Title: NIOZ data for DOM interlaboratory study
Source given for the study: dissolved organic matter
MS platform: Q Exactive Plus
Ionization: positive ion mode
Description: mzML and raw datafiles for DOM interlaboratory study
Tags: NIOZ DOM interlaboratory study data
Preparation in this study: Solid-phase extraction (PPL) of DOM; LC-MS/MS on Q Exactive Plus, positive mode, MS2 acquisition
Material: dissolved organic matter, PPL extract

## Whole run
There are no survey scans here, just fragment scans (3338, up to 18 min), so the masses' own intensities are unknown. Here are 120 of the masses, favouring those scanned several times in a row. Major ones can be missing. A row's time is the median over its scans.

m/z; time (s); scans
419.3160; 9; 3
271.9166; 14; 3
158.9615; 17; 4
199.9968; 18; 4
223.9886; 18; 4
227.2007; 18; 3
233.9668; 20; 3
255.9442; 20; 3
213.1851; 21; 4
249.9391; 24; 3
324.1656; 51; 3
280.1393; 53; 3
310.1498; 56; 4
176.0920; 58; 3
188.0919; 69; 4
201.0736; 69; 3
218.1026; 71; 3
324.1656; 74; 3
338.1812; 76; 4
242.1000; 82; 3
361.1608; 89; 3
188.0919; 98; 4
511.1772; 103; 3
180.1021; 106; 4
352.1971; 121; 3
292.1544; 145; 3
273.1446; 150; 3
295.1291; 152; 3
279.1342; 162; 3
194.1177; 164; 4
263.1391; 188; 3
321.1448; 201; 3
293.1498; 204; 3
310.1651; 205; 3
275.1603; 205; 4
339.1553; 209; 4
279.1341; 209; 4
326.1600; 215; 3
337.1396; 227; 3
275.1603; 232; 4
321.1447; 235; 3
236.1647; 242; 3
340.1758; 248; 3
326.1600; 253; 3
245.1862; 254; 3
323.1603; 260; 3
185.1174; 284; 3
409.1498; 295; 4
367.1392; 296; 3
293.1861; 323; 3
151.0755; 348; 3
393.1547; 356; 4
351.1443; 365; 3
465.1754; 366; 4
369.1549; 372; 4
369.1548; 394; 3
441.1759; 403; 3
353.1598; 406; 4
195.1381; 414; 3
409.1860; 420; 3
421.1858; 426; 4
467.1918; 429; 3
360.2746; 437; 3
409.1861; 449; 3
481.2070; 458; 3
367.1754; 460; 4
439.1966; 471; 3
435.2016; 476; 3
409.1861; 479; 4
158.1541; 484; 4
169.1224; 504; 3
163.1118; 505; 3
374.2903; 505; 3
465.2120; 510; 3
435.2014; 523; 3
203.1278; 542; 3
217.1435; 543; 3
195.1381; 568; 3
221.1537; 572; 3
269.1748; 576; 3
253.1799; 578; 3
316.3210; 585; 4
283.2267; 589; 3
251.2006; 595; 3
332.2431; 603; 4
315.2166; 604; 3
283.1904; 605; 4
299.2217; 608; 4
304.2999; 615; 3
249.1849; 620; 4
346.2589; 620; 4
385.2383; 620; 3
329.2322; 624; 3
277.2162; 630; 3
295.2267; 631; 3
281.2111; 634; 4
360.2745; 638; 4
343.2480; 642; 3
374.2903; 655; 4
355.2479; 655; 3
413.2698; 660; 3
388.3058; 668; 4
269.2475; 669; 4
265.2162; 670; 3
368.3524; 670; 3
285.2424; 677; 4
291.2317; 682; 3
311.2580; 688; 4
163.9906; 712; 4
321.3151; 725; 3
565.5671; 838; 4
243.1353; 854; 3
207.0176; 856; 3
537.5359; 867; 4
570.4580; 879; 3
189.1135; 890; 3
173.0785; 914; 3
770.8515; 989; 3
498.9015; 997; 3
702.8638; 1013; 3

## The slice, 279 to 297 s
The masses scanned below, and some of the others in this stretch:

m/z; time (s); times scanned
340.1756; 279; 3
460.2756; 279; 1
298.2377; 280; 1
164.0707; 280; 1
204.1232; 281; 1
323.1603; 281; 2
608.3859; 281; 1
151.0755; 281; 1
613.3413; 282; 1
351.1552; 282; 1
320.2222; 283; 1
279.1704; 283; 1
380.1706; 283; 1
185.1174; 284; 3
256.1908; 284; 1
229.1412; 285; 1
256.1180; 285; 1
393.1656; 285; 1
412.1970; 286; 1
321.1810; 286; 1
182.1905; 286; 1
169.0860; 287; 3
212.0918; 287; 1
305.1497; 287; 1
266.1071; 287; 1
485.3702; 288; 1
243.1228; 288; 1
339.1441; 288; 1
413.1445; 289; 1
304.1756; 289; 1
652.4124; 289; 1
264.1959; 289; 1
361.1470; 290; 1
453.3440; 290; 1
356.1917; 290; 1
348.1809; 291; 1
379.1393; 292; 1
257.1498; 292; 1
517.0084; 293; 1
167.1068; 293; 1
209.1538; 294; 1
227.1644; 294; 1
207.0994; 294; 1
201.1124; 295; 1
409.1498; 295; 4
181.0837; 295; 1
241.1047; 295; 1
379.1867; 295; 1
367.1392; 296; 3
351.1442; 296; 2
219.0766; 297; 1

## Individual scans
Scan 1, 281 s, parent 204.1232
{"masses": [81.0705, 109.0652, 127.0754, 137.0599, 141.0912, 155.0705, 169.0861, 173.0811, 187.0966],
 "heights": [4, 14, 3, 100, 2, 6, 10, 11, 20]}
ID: The ion is C9H18NO4+.
Peak formulas, by exact mass:
  m/z 109.0652 C7H9O+
  m/z 137.0599 C8H9O2+
  m/z 155.0705 C8H11O3+
  m/z 169.0861 C9H13O3+ loss of H2O + NH3
  m/z 173.0811 C8H13O4+ loss of CH5N
  m/z 187.0966 C9H15O4+ loss of NH3

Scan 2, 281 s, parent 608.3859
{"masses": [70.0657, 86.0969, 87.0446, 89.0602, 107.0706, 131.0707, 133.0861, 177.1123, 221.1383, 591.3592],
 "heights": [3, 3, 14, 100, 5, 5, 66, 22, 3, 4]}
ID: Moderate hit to HO-PEG13-OH, OCCOCCOCCOCCOCCOCCOCCOCCOCCOCCOCCOCCOCCO; C26H54O14 as [M+NH4]+. The formula is firmer than the structure.
Peak formulas, by exact mass:
  m/z 87.0446 C4H7O2+
  m/z 89.0602 C4H9O2+
  m/z 133.0861 C6H13O3+
  m/z 177.1123 C8H17O4+
  m/z 221.1383 C10H21O5+

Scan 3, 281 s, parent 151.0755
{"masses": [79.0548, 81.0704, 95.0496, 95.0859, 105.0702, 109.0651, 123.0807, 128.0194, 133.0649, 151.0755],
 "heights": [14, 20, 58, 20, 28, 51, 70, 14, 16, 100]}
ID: The ion is C9H11O2+.
Peak formulas, by exact mass:
  m/z 79.0548 C6H7+ loss of C3H4O2
  m/z 81.0704 C6H9+ loss of C3H2O2
  m/z 95.0496 C6H7O+ loss of C3H4O
  m/z 95.0859 C7H11+ loss of C2O2
  m/z 105.0702 C8H9+ loss of CH2O2
  m/z 109.0651 C7H9O+ loss of C2H2O
  m/z 123.0807 C8H11O+ loss of CO
  m/z 133.0649 C9H9O+ loss of H2O
  m/z 151.0755 precursor

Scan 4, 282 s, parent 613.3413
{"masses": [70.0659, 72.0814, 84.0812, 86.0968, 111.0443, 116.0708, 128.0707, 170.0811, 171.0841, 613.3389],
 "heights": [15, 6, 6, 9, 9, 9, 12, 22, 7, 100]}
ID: Appears at about the same time as scan 2, and the two masses fit one molecule, C26H54O14, as [M+NH4]+ there and [M+Na]+ here. From this scan alone: Small ions: 128.0707 C6H10NO2+, 116.0708 C5H10NO2+, 111.0443 C6H7O2+, 86.0968 C5H12N+, 84.0812 C5H10N+, 72.0814 C4H10N+.

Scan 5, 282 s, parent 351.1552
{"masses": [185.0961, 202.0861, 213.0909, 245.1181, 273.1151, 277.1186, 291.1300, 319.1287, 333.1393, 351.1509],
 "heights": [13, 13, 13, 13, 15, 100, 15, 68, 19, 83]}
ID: Precursor loses CH4O to 319.1287.

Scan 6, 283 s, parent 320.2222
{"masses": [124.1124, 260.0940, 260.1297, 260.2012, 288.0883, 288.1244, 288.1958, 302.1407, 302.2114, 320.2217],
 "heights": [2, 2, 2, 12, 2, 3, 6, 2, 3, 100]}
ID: Best ion formula, uncertain: C19H30NO3+.

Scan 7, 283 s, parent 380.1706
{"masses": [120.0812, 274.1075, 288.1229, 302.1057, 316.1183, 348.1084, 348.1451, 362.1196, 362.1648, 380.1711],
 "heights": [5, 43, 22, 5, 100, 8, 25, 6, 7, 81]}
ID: C19H26NO7+; most likely C19H25NO7 as [M+H]+. No structure assigned.
Peak formulas, by exact mass:
  m/z 120.0812 C8H10N+
  m/z 274.1075 C15H16NO4+ loss of C4H10O3
  m/z 316.1183 C17H18NO5+
  m/z 348.1451 C18H22NO6+ loss of CH4O
  m/z 380.1711 precursor

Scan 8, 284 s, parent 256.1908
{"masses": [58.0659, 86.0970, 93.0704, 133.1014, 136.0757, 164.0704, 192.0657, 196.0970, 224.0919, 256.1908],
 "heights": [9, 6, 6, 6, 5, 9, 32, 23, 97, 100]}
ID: Small ions: 93.0704 C7H9+, 86.0970 C5H12N+.

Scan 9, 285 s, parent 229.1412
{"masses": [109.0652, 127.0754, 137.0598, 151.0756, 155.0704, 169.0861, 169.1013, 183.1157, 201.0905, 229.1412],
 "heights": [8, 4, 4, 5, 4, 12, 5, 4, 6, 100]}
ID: Best ion formula, uncertain: C10H22NaO4+. Another ion of the same compound would help confirm this.

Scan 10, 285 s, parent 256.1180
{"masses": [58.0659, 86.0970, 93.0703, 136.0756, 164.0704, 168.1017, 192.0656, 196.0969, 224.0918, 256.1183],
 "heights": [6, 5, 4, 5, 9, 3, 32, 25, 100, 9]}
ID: C12H18NO5+; most likely C12H17NO5 as [M+H]+. No structure assigned.
Peak formulas, by exact mass:
  m/z 58.0659 C3H8N+ loss of C9H10O5
  m/z 86.0970 C5H12N+ loss of C7H6O5
  m/z 93.0703 C7H9+ loss of C5H9NO5
  m/z 136.0756 C8H10NO+ loss of C4H8O4
  m/z 164.0704 C9H10NO2+ loss of C3H8O3
  m/z 192.0656 C10H10NO3+
  m/z 196.0969 C10H14NO3+ loss of C2H4O2
  m/z 224.0918 C11H14NO4+ loss of CH4O
  m/z 256.1183 precursor
Possible structures for C12H17NO5 [M+H]+ (probability):
  COC(=O)CCC1(C)C=C(CC(=O)OC)NC1=O (8%)
  COC(=O)C=C1CNC(=O)C1(C)CCC(=O)OC (6%)
  COC(=O)CCC1C(=O)NC2(C)OC(=O)CC12C (4%)
  not listed (82%)

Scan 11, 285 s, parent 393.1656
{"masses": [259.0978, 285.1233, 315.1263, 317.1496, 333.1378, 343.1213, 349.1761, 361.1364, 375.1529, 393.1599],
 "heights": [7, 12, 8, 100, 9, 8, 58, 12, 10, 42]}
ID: C19H25N2O7+; most likely C19H24N2O7 as [M+H]+. No structure assigned.
Peak formulas, by exact mass:
  m/z 259.0978 C15H15O4+ loss of C4H10N2O3
  m/z 285.1233 C16H17N2O3+ loss of C3H8O4
  m/z 317.1496 C17H21N2O4+ loss of C2H4O3
  m/z 349.1761 C18H25N2O5+ loss of CO2

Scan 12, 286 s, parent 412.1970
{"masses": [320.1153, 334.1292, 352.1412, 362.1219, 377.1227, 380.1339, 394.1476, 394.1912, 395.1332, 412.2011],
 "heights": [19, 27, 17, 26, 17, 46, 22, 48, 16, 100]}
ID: Unknown.

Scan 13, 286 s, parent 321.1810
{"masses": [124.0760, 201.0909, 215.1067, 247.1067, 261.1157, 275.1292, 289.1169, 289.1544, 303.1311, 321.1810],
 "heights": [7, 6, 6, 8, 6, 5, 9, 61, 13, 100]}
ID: Small ions: 124.0760 C7H10NO+.

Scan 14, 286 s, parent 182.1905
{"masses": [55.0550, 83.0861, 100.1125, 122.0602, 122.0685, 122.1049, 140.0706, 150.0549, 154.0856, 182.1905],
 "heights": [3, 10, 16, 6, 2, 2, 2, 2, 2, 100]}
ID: The ion is C12H24N+.
Peak formulas, by exact mass:
  m/z 55.0550 C4H7+ loss of C8H17N
  m/z 83.0861 C6H11+ loss of C6H13N
  m/z 100.1125 C6H14N+ loss of C6H10
  m/z 182.1905 precursor

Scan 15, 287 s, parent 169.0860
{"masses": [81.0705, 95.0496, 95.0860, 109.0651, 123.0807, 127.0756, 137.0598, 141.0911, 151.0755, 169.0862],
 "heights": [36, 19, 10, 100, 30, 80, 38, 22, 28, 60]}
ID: The ion is C9H13O3+.
Peak formulas, by exact mass:
  m/z 81.0705 C6H9+ loss of C3H4O3
  m/z 95.0496 C6H7O+ loss of C3H6O2
  m/z 95.0860 C7H11+ loss of C2H2O3
  m/z 109.0651 C7H9O+ loss of C2H4O2
  m/z 123.0807 C8H11O+ loss of CH2O2
  m/z 127.0756 C7H11O2+ loss of C2H2O
  m/z 137.0598 C8H9O2+ loss of CH4O
  m/z 141.0911 C8H13O2+ loss of CO
  m/z 151.0755 C9H11O2+ loss of H2O
  m/z 169.0862 precursor

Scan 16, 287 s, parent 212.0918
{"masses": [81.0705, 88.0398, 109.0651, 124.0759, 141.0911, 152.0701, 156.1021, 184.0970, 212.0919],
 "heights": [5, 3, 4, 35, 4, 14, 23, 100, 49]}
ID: The ion is C10H14NO4+.
Peak formulas, by exact mass:
  m/z 81.0705 C6H9+ loss of C4H5NO4
  m/z 124.0759 C7H10NO+ loss of C3H4O3
  m/z 152.0701 C8H10NO2+ loss of C2H4O2
  m/z 156.1021 C8H14NO2+ loss of C2O2
  m/z 184.0970 C9H14NO3+ loss of CO
  m/z 212.0919 precursor

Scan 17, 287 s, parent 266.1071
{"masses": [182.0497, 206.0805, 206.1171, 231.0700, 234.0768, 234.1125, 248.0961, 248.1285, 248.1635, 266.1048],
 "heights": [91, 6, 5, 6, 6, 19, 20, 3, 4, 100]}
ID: Precursor loses H2O to 248.0961.

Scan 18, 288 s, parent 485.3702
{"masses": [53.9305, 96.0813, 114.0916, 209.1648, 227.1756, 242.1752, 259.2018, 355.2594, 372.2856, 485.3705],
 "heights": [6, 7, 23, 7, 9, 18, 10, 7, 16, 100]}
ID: C25H49N4O5+; most likely C25H48N4O5 as [M+H]+. No structure assigned. Class: Carboxylic acids and derivatives.
Peak formulas, by exact mass:
  m/z 96.0813 C6H10N+
  m/z 114.0916 C6H12NO+
  m/z 209.1648 C12H21N2O+
  m/z 227.1756 C12H23N2O2+
  m/z 242.1752 C13H24NO3+
  m/z 259.2018 C13H27N2O3+
  m/z 355.2594 C19H35N2O4+ loss of C6H14N2O
  m/z 485.3705 precursor
Possible structures for C25H48N4O5 [M+H]+ (probability):
  COC(=O)CCCCCNC(=O)CCCCCNC(=O)CCCCCNC(=O)CCCCCN (in silico) (21%)
  not listed (79%)

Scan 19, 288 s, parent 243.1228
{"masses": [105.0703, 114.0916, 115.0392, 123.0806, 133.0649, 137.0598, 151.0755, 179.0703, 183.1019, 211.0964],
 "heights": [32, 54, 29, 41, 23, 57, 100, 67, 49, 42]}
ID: C12H19O5+; most likely C12H18O5 as [M+H]+. No structure assigned.
Peak formulas, by exact mass:
  m/z 105.0703 C8H9+ loss of C4H10O5
  m/z 115.0392 C5H7O3+ loss of C7H12O2
  m/z 123.0806 C8H11O+ loss of C4H8O4
  m/z 133.0649 C9H9O+
  m/z 137.0598 C8H9O2+ loss of C4H10O3
  m/z 151.0755 C9H11O2+ loss of C3H8O3
  m/z 179.0703 C10H11O3+
  m/z 183.1019 C10H15O3+ loss of C2H4O2
  m/z 211.0964 C11H15O4+ loss of CH4O

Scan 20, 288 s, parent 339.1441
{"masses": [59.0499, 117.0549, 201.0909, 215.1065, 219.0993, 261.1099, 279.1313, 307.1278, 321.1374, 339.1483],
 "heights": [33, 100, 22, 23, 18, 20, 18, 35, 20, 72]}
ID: Small ions: 117.0549 C5H9O3+.

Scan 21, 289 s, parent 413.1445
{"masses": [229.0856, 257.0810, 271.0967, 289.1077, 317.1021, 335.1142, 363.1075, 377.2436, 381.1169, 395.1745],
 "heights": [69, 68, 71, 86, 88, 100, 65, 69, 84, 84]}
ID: The ion is C19H25O10+.
Peak formulas, by exact mass:
  m/z 229.0856 C14H13O3+ loss of C5H12O7
  m/z 271.0967 C16H15O4+
  m/z 289.1077 C16H17O5+ loss of C3H8O5
  m/z 317.1021 C17H17O6+
  m/z 335.1142 C17H19O7+ loss of C2H6O3
  m/z 363.1075 C18H19O8+

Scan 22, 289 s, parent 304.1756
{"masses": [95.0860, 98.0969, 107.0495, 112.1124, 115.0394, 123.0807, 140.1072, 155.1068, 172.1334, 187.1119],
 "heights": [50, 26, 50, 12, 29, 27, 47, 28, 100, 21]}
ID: The ion is C14H26NO6+.
Peak formulas, by exact mass:
  m/z 95.0860 C7H11+
  m/z 98.0969 C6H12N+
  m/z 107.0495 C7H7O+
  m/z 112.1124 C7H14N+ loss of C7H12O6
  m/z 115.0394 C5H7O3+ loss of C9H19NO3
  m/z 123.0807 C8H11O+ loss of C6H15NO5
  m/z 140.1072 C8H14NO+ loss of C6H12O5
  m/z 155.1068 C9H15O2+ loss of C5H11NO4
  m/z 172.1334 C9H18NO2+ loss of C5H8O4
  m/z 187.1119 C13H15O+

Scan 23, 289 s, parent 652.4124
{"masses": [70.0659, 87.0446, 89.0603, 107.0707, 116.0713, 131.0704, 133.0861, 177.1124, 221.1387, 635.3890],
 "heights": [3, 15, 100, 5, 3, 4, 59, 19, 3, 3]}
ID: Level 3: C28H58O15 | [M+NH4]+ | HO-PEG14-OH or isomer | OCCOCCOCCOCCOCCOCCOCCOCCOCCOCCOCCOCCOCCOCCO.
Peak formulas, by exact mass:
  m/z 87.0446 C4H7O2+
  m/z 89.0603 C4H9O2+
  m/z 131.0704 C6H11O3+
  m/z 133.0861 C6H13O3+
  m/z 177.1124 C8H17O4+
  m/z 221.1387 C10H21O5+

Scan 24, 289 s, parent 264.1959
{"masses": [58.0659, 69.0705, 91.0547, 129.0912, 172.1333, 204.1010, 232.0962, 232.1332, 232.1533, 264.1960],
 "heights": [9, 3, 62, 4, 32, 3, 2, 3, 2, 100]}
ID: C16H26NO2+; most likely C16H26NO2 as [M]+. No structure assigned.
Peak formulas, by exact mass:
  m/z 58.0659 C3H8N+
  m/z 69.0705 C5H9+ loss of C11H17NO2
  m/z 91.0547 C7H7+ loss of C9H19NO2
  m/z 129.0912 C7H13O2+ loss of C9H13N
  m/z 172.1333 C9H18NO2+ loss of C7H8
  m/z 264.1960 precursor
Possible structures (probability):
  COC(=O)CCCCC[N+](C)(C)Cc1ccccc1 as [M]+ (in silico) (21%)
  methyl 6-[benzyl(ethyl)amino]hexanoate, CCN(CCCCCC(=O)OC)Cc1ccccc1 as [M+H]+ (9%)
  not listed (70%)

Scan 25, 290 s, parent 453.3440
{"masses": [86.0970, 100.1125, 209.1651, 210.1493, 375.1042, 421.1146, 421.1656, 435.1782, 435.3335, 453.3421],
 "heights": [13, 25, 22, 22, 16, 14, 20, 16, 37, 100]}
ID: Precursor loses H2O to 435.3335. Candidate ion formulas, none certain: C24H45N4O4+, score 0.66. Top candidate: [M+H]+ of C24H44N4O4. If C24H45N4O4+: fragments: 435.3335 C24H43N4O3+, 210.1493 C12H20NO2+, 209.1651 C12H21N2O+, 100.1125 C6H14N+, 86.0970 C5H12N+.

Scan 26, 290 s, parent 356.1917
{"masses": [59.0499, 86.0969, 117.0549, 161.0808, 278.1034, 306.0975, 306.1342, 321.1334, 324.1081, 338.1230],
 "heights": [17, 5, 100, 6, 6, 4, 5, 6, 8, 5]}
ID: Tentatively COC(=O)COCCOCCOCCOCCOCC(=O)OC or a related isomer (C14H26O9, [M+NH4]+).
Peak formulas, by exact mass:
  m/z 59.0499 C3H7O+
  m/z 117.0549 C5H9O3+
  m/z 161.0808 C7H13O4+ loss of C7H17NO5
Possible structures for C14H26O9 [M+NH4]+ (probability):
  COC(=O)COCCOCCOCCOCCOCC(=O)OC (22%)
  O=C(O)CCOCCOCCOCCOCCOCCC(=O)O (9%)
  not listed (69%)

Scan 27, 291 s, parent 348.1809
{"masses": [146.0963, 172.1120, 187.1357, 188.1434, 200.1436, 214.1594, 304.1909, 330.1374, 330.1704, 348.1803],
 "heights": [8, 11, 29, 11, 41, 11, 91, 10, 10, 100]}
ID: Best ion formula, uncertain: C19H26NO5+.
Peak formulas, by exact mass:
  m/z 146.0963 C10H12N+
  m/z 172.1120 C12H14N+ loss of C7H12O5
  m/z 187.1357 C13H17N+•
  m/z 188.1434 C13H18N+ loss of C6H8O5
  m/z 200.1436 C14H18N+ loss of C5H8O5
  m/z 214.1594 C15H20N+ loss of C4H6O5
  m/z 304.1909 C18H26NO3+ loss of CO2
  m/z 330.1704 C19H24NO4+ loss of H2O
  m/z 348.1803 precursor

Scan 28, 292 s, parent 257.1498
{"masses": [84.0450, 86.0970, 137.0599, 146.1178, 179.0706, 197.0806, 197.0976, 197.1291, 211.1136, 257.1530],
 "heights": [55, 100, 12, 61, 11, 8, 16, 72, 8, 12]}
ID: C12H21N2O4+; most likely C12H20N2O4 as [M+H]+. No structure assigned. Class: Carboxylic acids and derivatives.
Peak formulas, by exact mass:
  m/z 84.0450 C4H6NO+ loss of C8H15NO3
  m/z 86.0970 C5H12N+ loss of C7H9NO4
  m/z 137.0599 C8H9O2+ loss of C4H12N2O2
  m/z 146.1178 C7H16NO2+ loss of C5H5NO2
  m/z 179.0706 C10H11O3+
  m/z 197.0806 C10H13O4+ loss of C2H8N2
  m/z 197.1291 C10H17N2O2+ loss of C2H4O2
  m/z 257.1530 precursor

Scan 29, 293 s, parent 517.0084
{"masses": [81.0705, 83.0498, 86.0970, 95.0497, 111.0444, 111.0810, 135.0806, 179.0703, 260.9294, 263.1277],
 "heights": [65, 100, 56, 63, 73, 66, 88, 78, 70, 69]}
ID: Small ions: 135.0806 C9H11O+, 111.0810 C7H11O+, 111.0444 C6H7O2+, 95.0497 C6H7O+, 86.0970 C5H12N+, 83.0498 C5H7O+, 81.0705 C6H9+.

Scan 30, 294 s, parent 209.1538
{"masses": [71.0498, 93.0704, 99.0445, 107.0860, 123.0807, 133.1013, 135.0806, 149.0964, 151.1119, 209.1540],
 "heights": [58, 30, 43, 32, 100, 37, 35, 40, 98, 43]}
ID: The ion is C13H21O2+.
Peak formulas, by exact mass:
  m/z 71.0498 C4H7O+ loss of C9H14O
  m/z 93.0704 C7H9+ loss of C6H12O2
  m/z 99.0445 C5H7O2+ loss of C8H14
  m/z 107.0860 C8H11+ loss of C5H10O2
  m/z 123.0807 C8H11O+ loss of C5H10O
  m/z 133.1013 C10H13+ loss of C3H8O2
  m/z 135.0806 C9H11O+ loss of C4H10O
  m/z 149.0964 C10H13O+ loss of C3H8O
  m/z 151.1119 C10H15O+ loss of C3H6O
  m/z 209.1540 precursor

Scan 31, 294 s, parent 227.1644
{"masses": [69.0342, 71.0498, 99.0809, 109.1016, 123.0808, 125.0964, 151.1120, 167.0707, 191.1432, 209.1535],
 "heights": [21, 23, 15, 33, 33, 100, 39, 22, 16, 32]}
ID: The ion is C13H23O3+.
Peak formulas, by exact mass:
  m/z 69.0342 C4H5O+ loss of C9H18O2
  m/z 71.0498 C4H7O+ loss of C9H16O2
  m/z 99.0809 C6H11O+ loss of C7H12O2
  m/z 109.1016 C8H13+ loss of C5H10O3
  m/z 123.0808 C8H11O+ loss of C5H12O2
  m/z 125.0964 C8H13O+ loss of C5H10O2
  m/z 151.1120 C10H15O+ loss of C3H8O2
  m/z 191.1432 C13H19O+ loss of 2 H2O
  m/z 209.1535 C13H21O2+ loss of H2O

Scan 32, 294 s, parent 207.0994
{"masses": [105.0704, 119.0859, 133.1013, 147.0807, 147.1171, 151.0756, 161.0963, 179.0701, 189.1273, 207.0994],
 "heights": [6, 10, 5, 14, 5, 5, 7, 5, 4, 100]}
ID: C10H16NaO3+; most likely C10H16O3 as [M+Na]+. No structure assigned.
Peak formulas, by exact mass:
  m/z 105.0704 C8H9+
  m/z 119.0859 C9H11+
  m/z 133.1013 C10H13+
  m/z 147.0807 C10H11O+
  m/z 151.0756 C9H11O2+
  m/z 207.0994 precursor

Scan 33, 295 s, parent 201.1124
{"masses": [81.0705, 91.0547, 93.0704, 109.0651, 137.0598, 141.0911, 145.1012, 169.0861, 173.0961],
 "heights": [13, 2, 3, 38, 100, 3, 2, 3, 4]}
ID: C10H17O4+; most likely C10H16O4 as [M+H]+. No structure assigned.
Peak formulas, by exact mass:
  m/z 81.0705 C6H9+ loss of C4H8O4
  m/z 109.0651 C7H9O+ loss of C3H8O3
  m/z 137.0598 C8H9O2+

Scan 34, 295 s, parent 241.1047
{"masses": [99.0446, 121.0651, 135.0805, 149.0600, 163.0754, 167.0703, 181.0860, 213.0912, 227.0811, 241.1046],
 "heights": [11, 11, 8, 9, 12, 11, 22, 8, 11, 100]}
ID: Best ion formula, uncertain: C10H18NaO5+. Another ion of the same compound would help confirm this.
Peak formulas, by exact mass:
  m/z 99.0446 C5H7O2+ loss of C5H11NaO3
  m/z 121.0651 C8H9O+
  m/z 135.0805 C9H11O+
  m/z 149.0600 C9H9O2+
  m/z 163.0754 C10H11O2+
  m/z 167.0703 C9H11O3+
  m/z 181.0860 C10H13O3+
  m/z 241.1046 precursor

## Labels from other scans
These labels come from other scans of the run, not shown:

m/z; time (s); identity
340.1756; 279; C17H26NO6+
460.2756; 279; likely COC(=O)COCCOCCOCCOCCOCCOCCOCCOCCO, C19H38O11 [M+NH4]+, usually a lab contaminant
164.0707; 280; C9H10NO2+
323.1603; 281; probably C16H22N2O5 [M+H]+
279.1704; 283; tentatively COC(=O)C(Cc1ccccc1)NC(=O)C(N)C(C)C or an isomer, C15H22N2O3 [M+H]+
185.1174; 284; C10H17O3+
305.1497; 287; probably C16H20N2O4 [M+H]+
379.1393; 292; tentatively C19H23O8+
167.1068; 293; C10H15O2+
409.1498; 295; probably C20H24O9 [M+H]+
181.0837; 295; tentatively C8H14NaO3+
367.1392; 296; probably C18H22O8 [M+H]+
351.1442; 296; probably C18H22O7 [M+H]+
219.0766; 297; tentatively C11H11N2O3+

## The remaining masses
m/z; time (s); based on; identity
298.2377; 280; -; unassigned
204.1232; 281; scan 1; C9H18NO4+
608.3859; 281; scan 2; tentatively HO-PEG13-OH or an isomer, C26H54O14 [M+NH4]+, usually a lab contaminant
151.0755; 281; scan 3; C9H11O2+
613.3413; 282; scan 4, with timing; probably [M+Na]+ of the molecule that gives 608.3859 (tentatively HO-PEG13-OH or an isomer), usually a lab contaminant
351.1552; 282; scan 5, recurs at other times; unassigned (perhaps background, or a peak's tail)
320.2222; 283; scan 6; tentatively C19H30NO3+
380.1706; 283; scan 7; probably C19H25NO7 [M+H]+
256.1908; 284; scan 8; unassigned
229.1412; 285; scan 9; tentatively C10H22NaO4+
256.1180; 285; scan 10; probably C12H17NO5 [M+H]+
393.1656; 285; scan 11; probably C19H24N2O7 [M+H]+
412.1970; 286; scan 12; unassigned
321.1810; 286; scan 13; unassigned
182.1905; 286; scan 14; C12H24N+
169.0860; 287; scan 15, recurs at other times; C9H13O3+ (perhaps background, or a peak's tail)
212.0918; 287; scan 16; C10H14NO4+
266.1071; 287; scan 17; unassigned
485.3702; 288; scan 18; probably C25H48N4O5 [M+H]+
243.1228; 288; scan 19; probably C12H18O5 [M+H]+
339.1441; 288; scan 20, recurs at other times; unassigned (perhaps background, or a peak's tail)
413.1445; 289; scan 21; C19H25O10+
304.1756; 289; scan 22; C14H26NO6+
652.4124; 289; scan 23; tentatively HO-PEG14-OH or an isomer, C28H58O15 [M+NH4]+, usually a lab contaminant
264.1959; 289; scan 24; probably C16H26NO2 [M]+
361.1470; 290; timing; probably [M+Na]+ of the molecule that gives 356.1917 (tentatively COC(=O)COCCOCCOCCOCCOCC(=O)OC or an isomer), usually a lab contaminant
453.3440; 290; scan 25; unassigned
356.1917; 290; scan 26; tentatively COC(=O)COCCOCCOCCOCCOCC(=O)OC or an isomer, C14H26O9 [M+NH4]+, usually a lab contaminant
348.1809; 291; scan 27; tentatively C19H26NO5+
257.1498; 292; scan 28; probably C12H20N2O4 [M+H]+
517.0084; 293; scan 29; unassigned
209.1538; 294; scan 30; C13H21O2+
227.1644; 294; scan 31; C13H23O3+
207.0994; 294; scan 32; probably C10H16O3 [M+Na]+
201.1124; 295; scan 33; probably C10H16O4 [M+H]+
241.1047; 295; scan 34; tentatively C10H18NaO5+
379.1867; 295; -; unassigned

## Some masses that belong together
- At 281 s, 2 masses probably come from one molecule, tentatively HO-PEG13-OH or an isomer (C26H54O14), usually a lab contaminant: 608.3859 [M+NH4]+ and 613.3413 [M+Na]+.
- At 290 s, 2 masses probably come from one molecule, tentatively COC(=O)COCCOCCOCCOCCOCC(=O)OC or an isomer (C14H26O9), usually a lab contaminant: 356.1917 [M+NH4]+ and 361.1470 [M+Na]+.